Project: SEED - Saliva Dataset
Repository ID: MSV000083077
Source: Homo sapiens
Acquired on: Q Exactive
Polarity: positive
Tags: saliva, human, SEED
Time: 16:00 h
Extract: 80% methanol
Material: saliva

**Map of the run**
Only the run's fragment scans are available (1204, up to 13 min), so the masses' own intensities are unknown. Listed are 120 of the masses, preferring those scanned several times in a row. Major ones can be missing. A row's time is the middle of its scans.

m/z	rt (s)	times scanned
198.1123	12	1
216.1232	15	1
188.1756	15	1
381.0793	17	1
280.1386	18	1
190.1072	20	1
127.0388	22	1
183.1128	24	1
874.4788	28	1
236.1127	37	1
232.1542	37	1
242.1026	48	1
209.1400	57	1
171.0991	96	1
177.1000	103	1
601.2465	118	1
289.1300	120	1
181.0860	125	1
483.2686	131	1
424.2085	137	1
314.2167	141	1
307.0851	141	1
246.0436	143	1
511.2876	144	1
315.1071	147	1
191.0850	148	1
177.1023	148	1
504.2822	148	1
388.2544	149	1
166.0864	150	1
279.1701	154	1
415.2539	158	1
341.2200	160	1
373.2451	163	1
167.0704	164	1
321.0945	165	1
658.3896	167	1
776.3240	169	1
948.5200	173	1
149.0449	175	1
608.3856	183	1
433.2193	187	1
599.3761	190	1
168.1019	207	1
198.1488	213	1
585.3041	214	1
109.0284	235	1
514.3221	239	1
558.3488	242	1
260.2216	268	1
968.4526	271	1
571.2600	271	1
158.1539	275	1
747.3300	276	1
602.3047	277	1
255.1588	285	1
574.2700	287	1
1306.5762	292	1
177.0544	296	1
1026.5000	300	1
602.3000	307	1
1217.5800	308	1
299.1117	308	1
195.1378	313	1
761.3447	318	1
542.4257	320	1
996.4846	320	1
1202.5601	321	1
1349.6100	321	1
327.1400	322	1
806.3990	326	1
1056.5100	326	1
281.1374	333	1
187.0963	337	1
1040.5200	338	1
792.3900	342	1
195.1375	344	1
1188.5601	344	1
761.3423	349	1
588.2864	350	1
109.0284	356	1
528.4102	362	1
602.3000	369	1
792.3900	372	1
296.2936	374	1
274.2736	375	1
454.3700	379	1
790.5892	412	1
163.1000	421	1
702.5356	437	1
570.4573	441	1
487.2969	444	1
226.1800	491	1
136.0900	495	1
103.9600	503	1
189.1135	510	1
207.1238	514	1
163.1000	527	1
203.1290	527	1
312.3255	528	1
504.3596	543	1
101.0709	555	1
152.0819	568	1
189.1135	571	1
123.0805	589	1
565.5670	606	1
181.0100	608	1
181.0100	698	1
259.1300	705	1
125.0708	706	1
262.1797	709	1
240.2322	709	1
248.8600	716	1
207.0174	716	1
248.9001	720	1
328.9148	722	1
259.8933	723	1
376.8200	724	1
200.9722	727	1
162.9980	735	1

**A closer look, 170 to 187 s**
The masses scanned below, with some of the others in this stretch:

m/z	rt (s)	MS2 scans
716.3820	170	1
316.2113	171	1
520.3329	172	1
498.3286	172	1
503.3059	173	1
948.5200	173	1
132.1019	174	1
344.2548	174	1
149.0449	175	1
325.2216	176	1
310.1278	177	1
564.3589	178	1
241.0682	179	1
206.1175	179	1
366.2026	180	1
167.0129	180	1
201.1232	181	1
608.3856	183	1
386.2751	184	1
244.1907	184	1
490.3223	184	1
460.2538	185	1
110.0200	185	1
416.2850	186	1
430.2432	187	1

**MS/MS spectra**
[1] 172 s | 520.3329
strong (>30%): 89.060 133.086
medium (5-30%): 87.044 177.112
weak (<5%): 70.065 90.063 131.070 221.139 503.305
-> C22H46O12, seen as [M+NH4]+. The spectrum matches undecaethylene glycol, OCCOCCOCCOCCOCCOCCOCCOCCOCCOCCOCCO (MSI level 2).
Peak formulas, by exact mass: m/z 87.044 C4H7O2+ | m/z 89.060 C4H9O2+ | m/z 131.070 C6H11O3+ | m/z 133.086 C6H13O3+ | m/z 177.112 C8H17O4+ | m/z 221.139 C10H21O5+ | m/z 503.305 C22H47O12+ (NH3 lost)

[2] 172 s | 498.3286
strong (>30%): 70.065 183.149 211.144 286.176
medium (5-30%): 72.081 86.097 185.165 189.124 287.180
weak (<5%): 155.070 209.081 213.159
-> Likely formula C24H43N5O6 ([M+H]+, ion C24H44N5O6+). (p = 0.99). Class: Polypeptides.
Ranked candidates for C24H43N5O6 [M+H]+: CC(C)CC(N)C(=O)NC(C(=O)N1CCCC1C(=O)NC(CC(C)C)C(=O)NCC(=O)O)C(C)C (in silico) 7% | CCC(C)C(N)C(=O)NC(C(=O)N1CCCC1C(=O)NC(CC(C)C)C(=O)NCC(=O)O)C(C)C (in silico) 3% | other 90%
Peak formulas, by exact mass: m/z 70.065 C4H8N+ | m/z 72.081 C4H10N+ | m/z 86.097 C5H12N+ | m/z 183.149 C10H19N2O+ | m/z 185.165 C10H21N2O+ | m/z 189.124 C8H17N2O3+ | m/z 211.144 C11H19N2O2+ | m/z 286.176 C13H24N3O4+

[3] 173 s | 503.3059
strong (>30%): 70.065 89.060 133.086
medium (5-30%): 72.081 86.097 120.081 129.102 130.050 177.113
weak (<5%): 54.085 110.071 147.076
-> Comes out with scan 1, and the two masses fit one molecule, C22H46O12, as [M+NH4]+ there and [M+H]+ here. Going by this scan only: Small ions: 133.086 C6H13O3+, 130.050 C5H8NO3+, 120.081 C8H10N+, 89.060 C4H9O2+, 86.097 C5H12N+, 72.081 C4H10N+, 70.065 C4H8N+. Possible markers: 133.086 (polyethylene glycol unit), 89.060 (polyethylene glycol unit), 86.097 (leucine or isoleucine immonium).

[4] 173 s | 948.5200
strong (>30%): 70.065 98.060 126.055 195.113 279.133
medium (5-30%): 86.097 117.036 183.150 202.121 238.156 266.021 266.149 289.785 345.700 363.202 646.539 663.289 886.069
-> Small ions: 126.055 C6H8NO2+, 98.060 C5H8NO+, 86.097 C5H12N+, 70.065 C4H8N+. Possible markers: 86.097 (leucine or isoleucine immonium), 70.065 (proline immonium).

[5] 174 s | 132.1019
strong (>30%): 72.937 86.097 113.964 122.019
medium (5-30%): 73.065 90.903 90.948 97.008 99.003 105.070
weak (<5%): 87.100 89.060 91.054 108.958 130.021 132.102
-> Likely formula C6H13NO2 ([M+H]+, ion C6H14NO2+). Some main peaks are unassigned, so the spectrum may be mixed.

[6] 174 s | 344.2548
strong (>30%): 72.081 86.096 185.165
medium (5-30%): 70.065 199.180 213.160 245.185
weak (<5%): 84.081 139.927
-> Likely formula C17H33N3O4 ([M+H]+, ion C17H34N3O4+). (p = 0.99). Class: Polypeptides.
Ranked candidates for C17H33N3O4 [M+H]+: Val-Ile-Ile, CCC(C)C(NC(=O)C(NC(=O)C(N)C(C)C)C(C)CC)C(=O)O 6% | Val-Ile-Leu, CCC(C)C(NC(=O)C(N)C(C)C)C(=O)NC(CC(C)C)C(=O)O 4% | Val-Leu-Ile, CCC(C)C(NC(=O)C(CC(C)C)NC(=O)C(N)C(C)C)C(=O)O 3% | other 87%
Peak formulas, by exact mass: m/z 70.065 C4H8N+ | m/z 72.081 C4H10N+ | m/z 86.096 C5H12N+ | m/z 185.165 C10H21N2O+ (C7H13NO3 lost) | m/z 199.180 C11H23N2O+ (C6H11NO3 lost) | m/z 213.160 C11H21N2O2+ (C6H13NO2 lost) | m/z 245.185 C12H25N2O3+ (C5H9NO lost)

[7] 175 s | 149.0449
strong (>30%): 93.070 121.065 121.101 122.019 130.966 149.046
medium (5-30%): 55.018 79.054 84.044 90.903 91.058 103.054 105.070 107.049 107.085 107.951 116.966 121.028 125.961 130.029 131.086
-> Small ions: 84.044 C4H6NO+, 79.054 C6H7+, 55.018 C3H3O+. Possible markers: 84.044 (glutamate or glutamine fragment).

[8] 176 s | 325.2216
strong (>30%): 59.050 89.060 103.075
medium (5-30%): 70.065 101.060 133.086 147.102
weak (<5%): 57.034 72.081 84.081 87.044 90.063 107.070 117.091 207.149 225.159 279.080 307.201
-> Small ions: 147.102 C7H15O3+, 133.086 C6H13O3+, 103.075 C5H11O2+, 101.060 C5H9O2+, 89.060 C4H9O2+, 70.065 C4H8N+, 59.050 C3H7O+. Possible markers: 133.086 (polyethylene glycol unit), 89.060 (polyethylene glycol unit).

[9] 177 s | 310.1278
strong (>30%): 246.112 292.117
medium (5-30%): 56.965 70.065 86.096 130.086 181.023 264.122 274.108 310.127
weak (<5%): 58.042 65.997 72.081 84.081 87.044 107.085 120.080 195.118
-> Likely formula C15H19NO6 ([M+H]+, ion C15H20NO6+). (p = 0.95).
Peak formulas, by exact mass: m/z 70.065 C4H8N+ | m/z 84.081 C5H10N+ | m/z 86.096 C5H12N+ | m/z 130.086 C6H12NO2+ (C9H8O4 lost) | m/z 246.112 C14H16NO3+ (CH2O2 + H2O lost) | m/z 274.108 C15H16NO4+ (2 H2O lost) | m/z 292.117 C15H18NO5+ (H2O lost) | m/z 310.127 C15H20NO6+ (precursor)

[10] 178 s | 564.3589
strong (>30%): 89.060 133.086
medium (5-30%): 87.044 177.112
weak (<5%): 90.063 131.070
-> C24H50O13, seen as [M+NH4]+. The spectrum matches dodecaethylene glycol, OCCOCCOCCOCCOCCOCCOCCOCCOCCOCCOCCOCCO (MSI level 2).
Peak formulas, by exact mass: m/z 87.044 C4H7O2+ | m/z 89.060 C4H9O2+ | m/z 131.070 C6H11O3+ | m/z 133.086 C6H13O3+ | m/z 177.112 C8H17O4+

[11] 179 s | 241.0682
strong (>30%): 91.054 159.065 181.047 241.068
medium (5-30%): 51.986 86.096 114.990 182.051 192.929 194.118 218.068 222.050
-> Likely triacetin, CC(=O)OCC(COC(C)=O)OC(C)=O (C9H14O6, [M+Na]+). (p = 0.70).
Ranked candidates for C9H14O6 [M+Na]+: triacetin, CC(=O)OCC(COC(C)=O)OC(C)=O 70% | 1,1-diacetyloxypropan-2-yl acetate, CC(=O)OC(C)C(OC(C)=O)OC(C)=O 8% | other 22%
Peak formulas, by exact mass: m/z 91.054 C7H7+ | m/z 159.065 C7H11O4+ (C2H3NaO2 lost) | m/z 181.047 C7H10NaO4+ (C2H4O2 lost) | m/z 241.068 C9H14NaO6+ (precursor)

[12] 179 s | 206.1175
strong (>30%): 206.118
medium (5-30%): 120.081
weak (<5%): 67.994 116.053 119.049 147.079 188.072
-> Likely formula C12H15NO2 ([M+H]+, ion C12H16NO2+). (p = 0.85).
Peak formulas, by exact mass: m/z 119.049 C8H7O+ (C4H9NO lost) | m/z 120.081 C8H10N+ (C4H6O2 lost) | m/z 206.118 C12H16NO2+ (precursor)

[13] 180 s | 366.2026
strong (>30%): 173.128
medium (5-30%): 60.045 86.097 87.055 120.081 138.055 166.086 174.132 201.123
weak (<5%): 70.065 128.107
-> Tentatively Ser-Leu-Phe, CC(C)CC(NC(=O)C(N)CO)C(=O)NC(Cc1ccccc1)C(=O)O or a related isomer (C18H27N3O5, [M+H]+). (p = 0.53). Class: Polypeptides.
Ranked candidates for C18H27N3O5 [M+H]+: Ser-Leu-Phe, CC(C)CC(NC(=O)C(N)CO)C(=O)NC(Cc1ccccc1)C(=O)O 26% | Ser-Ile-Phe, CCC(C)C(NC(=O)C(N)CO)C(=O)NC(Cc1ccccc1)C(=O)O 7% | other 67%
Peak formulas, by exact mass: m/z 60.045 C2H6NO+ | m/z 70.065 C4H8N+ | m/z 86.097 C5H12N+ | m/z 87.055 C3H7N2O+ | m/z 120.081 C8H10N+ | m/z 128.107 C7H14NO+ | m/z 138.055 C7H8NO2+ | m/z 166.086 C9H12NO2+ | m/z 173.128 C8H17N2O2+ (C10H11NO3 lost) | m/z 201.123 C9H17N2O3+ (C9H11NO2 lost)

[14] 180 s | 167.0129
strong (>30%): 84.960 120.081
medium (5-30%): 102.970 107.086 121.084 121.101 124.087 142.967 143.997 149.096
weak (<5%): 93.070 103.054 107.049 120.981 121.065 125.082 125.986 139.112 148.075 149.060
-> Likely calcium adduct ion: CaC5H7N2O2+. A better scan would help confirm this. (p = 0.84)

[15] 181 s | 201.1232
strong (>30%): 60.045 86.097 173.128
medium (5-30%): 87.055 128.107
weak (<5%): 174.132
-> The ion is C9H17N2O3+. (p = 1.00).
Peak formulas, by exact mass: m/z 60.045 C2H6NO+ (C7H11NO2 lost) | m/z 86.097 C5H12N+ (C4H5NO3 lost) | m/z 87.055 C3H7N2O+ (C6H10O2 lost) | m/z 128.107 C7H14NO+ (C2H3NO2 lost) | m/z 173.128 C8H17N2O2+ (CO lost)

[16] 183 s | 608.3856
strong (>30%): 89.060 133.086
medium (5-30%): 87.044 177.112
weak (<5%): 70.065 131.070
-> [M+NH4]+ of C26H54O14. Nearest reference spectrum HO-PEG13-OH, OCCOCCOCCOCCOCCOCCOCCOCCOCCOCCOCCOCCOCCO; the fit is partial, so an isomer is as likely.
Peak formulas, by exact mass: m/z 87.044 C4H7O2+ | m/z 89.060 C4H9O2+ | m/z 133.086 C6H13O3+ | m/z 177.112 C8H17O4+

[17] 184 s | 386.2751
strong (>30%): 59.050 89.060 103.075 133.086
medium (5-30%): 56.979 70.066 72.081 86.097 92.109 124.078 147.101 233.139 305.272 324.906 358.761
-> The ion is C17H40NO8+. (p = 1.00). Class: Organooxygen compounds.
Peak formulas, by exact mass: m/z 59.050 C3H7O+ | m/z 89.060 C4H9O2+ | m/z 103.075 C5H11O2+ | m/z 133.086 C6H13O3+ | m/z 147.101 C7H15O3+

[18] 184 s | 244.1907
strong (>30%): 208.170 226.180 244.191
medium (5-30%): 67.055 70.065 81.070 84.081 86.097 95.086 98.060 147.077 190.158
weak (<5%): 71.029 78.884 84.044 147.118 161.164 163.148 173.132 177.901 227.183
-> Likely formula C13H25NO3 ([M+H]+, ion C13H26NO3+). (p = 0.83).
Peak formulas, by exact mass: m/z 67.055 C5H7+ (C8H19NO3 lost) | m/z 70.065 C4H8N+ (C9H18O3 lost) | m/z 81.070 C6H9+ (C7H17NO3 lost) | m/z 84.044 C4H6NO+ (C9H20O2 lost) | m/z 84.081 C5H10N+ (C8H16O3 lost) | m/z 86.097 C5H12N+ (C8H14O3 lost) | m/z 95.086 C7H11+ (C6H15NO3 lost) | m/z 98.060 C5H8NO+ (C8H18O2 lost) | m/z 147.118 C11H15+ | m/z 163.148 C12H19+ | m/z 173.132 C13H17+ | m/z 208.170 C13H22NO+ (2 H2O lost) | m/z 226.180 C13H24NO2+ (H2O lost) | m/z 244.191 C13H26NO3+ (precursor)

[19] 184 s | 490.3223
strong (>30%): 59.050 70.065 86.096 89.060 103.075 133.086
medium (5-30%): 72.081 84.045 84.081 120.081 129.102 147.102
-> The ion is C21H48NO11+. (p = 1.00). Class: Organooxygen compounds.
Peak formulas, by exact mass: m/z 59.050 C3H7O+ | m/z 89.060 C4H9O2+ | m/z 103.075 C5H11O2+ | m/z 133.086 C6H13O3+ | m/z 147.102 C7H15O3+

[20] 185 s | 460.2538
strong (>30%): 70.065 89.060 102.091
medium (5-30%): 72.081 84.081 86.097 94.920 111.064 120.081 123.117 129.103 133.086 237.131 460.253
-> Candidate ion formulas, none certain: C22H38NO9+, score 0.84. If C22H38NO9+: assigned product ions: 133.086 C6H13O3+, 123.117 C9H15+, 89.060 C4H9O2+.

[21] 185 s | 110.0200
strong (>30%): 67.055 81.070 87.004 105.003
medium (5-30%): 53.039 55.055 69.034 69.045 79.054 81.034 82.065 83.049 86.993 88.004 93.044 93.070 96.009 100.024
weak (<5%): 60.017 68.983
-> Likely inorganic or metal-containing ion. A better scan would help confirm this. (p = 0.89)

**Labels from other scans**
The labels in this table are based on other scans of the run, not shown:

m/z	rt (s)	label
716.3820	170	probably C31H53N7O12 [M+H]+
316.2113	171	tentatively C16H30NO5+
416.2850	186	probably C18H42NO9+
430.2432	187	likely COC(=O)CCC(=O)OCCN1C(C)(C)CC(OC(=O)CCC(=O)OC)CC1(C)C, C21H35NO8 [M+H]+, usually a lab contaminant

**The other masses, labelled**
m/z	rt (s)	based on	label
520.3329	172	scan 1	putatively undecaethylene glycol, C22H46O12 [M+NH4]+, usually a lab contaminant
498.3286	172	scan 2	probably C24H43N5O6 [M+H]+
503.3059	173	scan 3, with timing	probably [M+H]+ of the molecule that gives 520.3329 (putatively undecaethylene glycol), usually a lab contaminant
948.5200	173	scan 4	unassigned
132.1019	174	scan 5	probably C6H13NO2 [M+H]+ (the spectrum may be mixed)
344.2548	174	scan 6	probably C17H33N3O4 [M+H]+
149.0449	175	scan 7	unassigned
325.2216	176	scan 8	unassigned
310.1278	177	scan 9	probably C15H19NO6 [M+H]+
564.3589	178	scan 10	putatively dodecaethylene glycol, C24H50O13 [M+NH4]+, usually a lab contaminant
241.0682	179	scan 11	likely triacetin, C9H14O6 [M+Na]+
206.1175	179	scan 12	probably C12H15NO2 [M+H]+
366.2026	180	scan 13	tentatively Ser-Leu-Phe or an isomer, C18H27N3O5 [M+H]+
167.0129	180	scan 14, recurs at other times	probably a calcium adduct ion (perhaps background, or a peak's tail)
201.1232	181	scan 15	C9H17N2O3+
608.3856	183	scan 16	tentatively HO-PEG13-OH or an isomer, C26H54O14 [M+NH4]+, usually a lab contaminant
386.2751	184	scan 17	C17H40NO8+
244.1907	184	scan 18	probably C13H25NO3 [M+H]+
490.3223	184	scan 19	C21H48NO11+
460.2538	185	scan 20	unassigned
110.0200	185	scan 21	probably an inorganic or metal-containing ion

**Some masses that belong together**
- At 172 s, 2 masses probably come from one molecule, putatively undecaethylene glycol (C22H46O12), usually a lab contaminant: 520.3329 [M+NH4]+ and 503.3059 [M+H]+.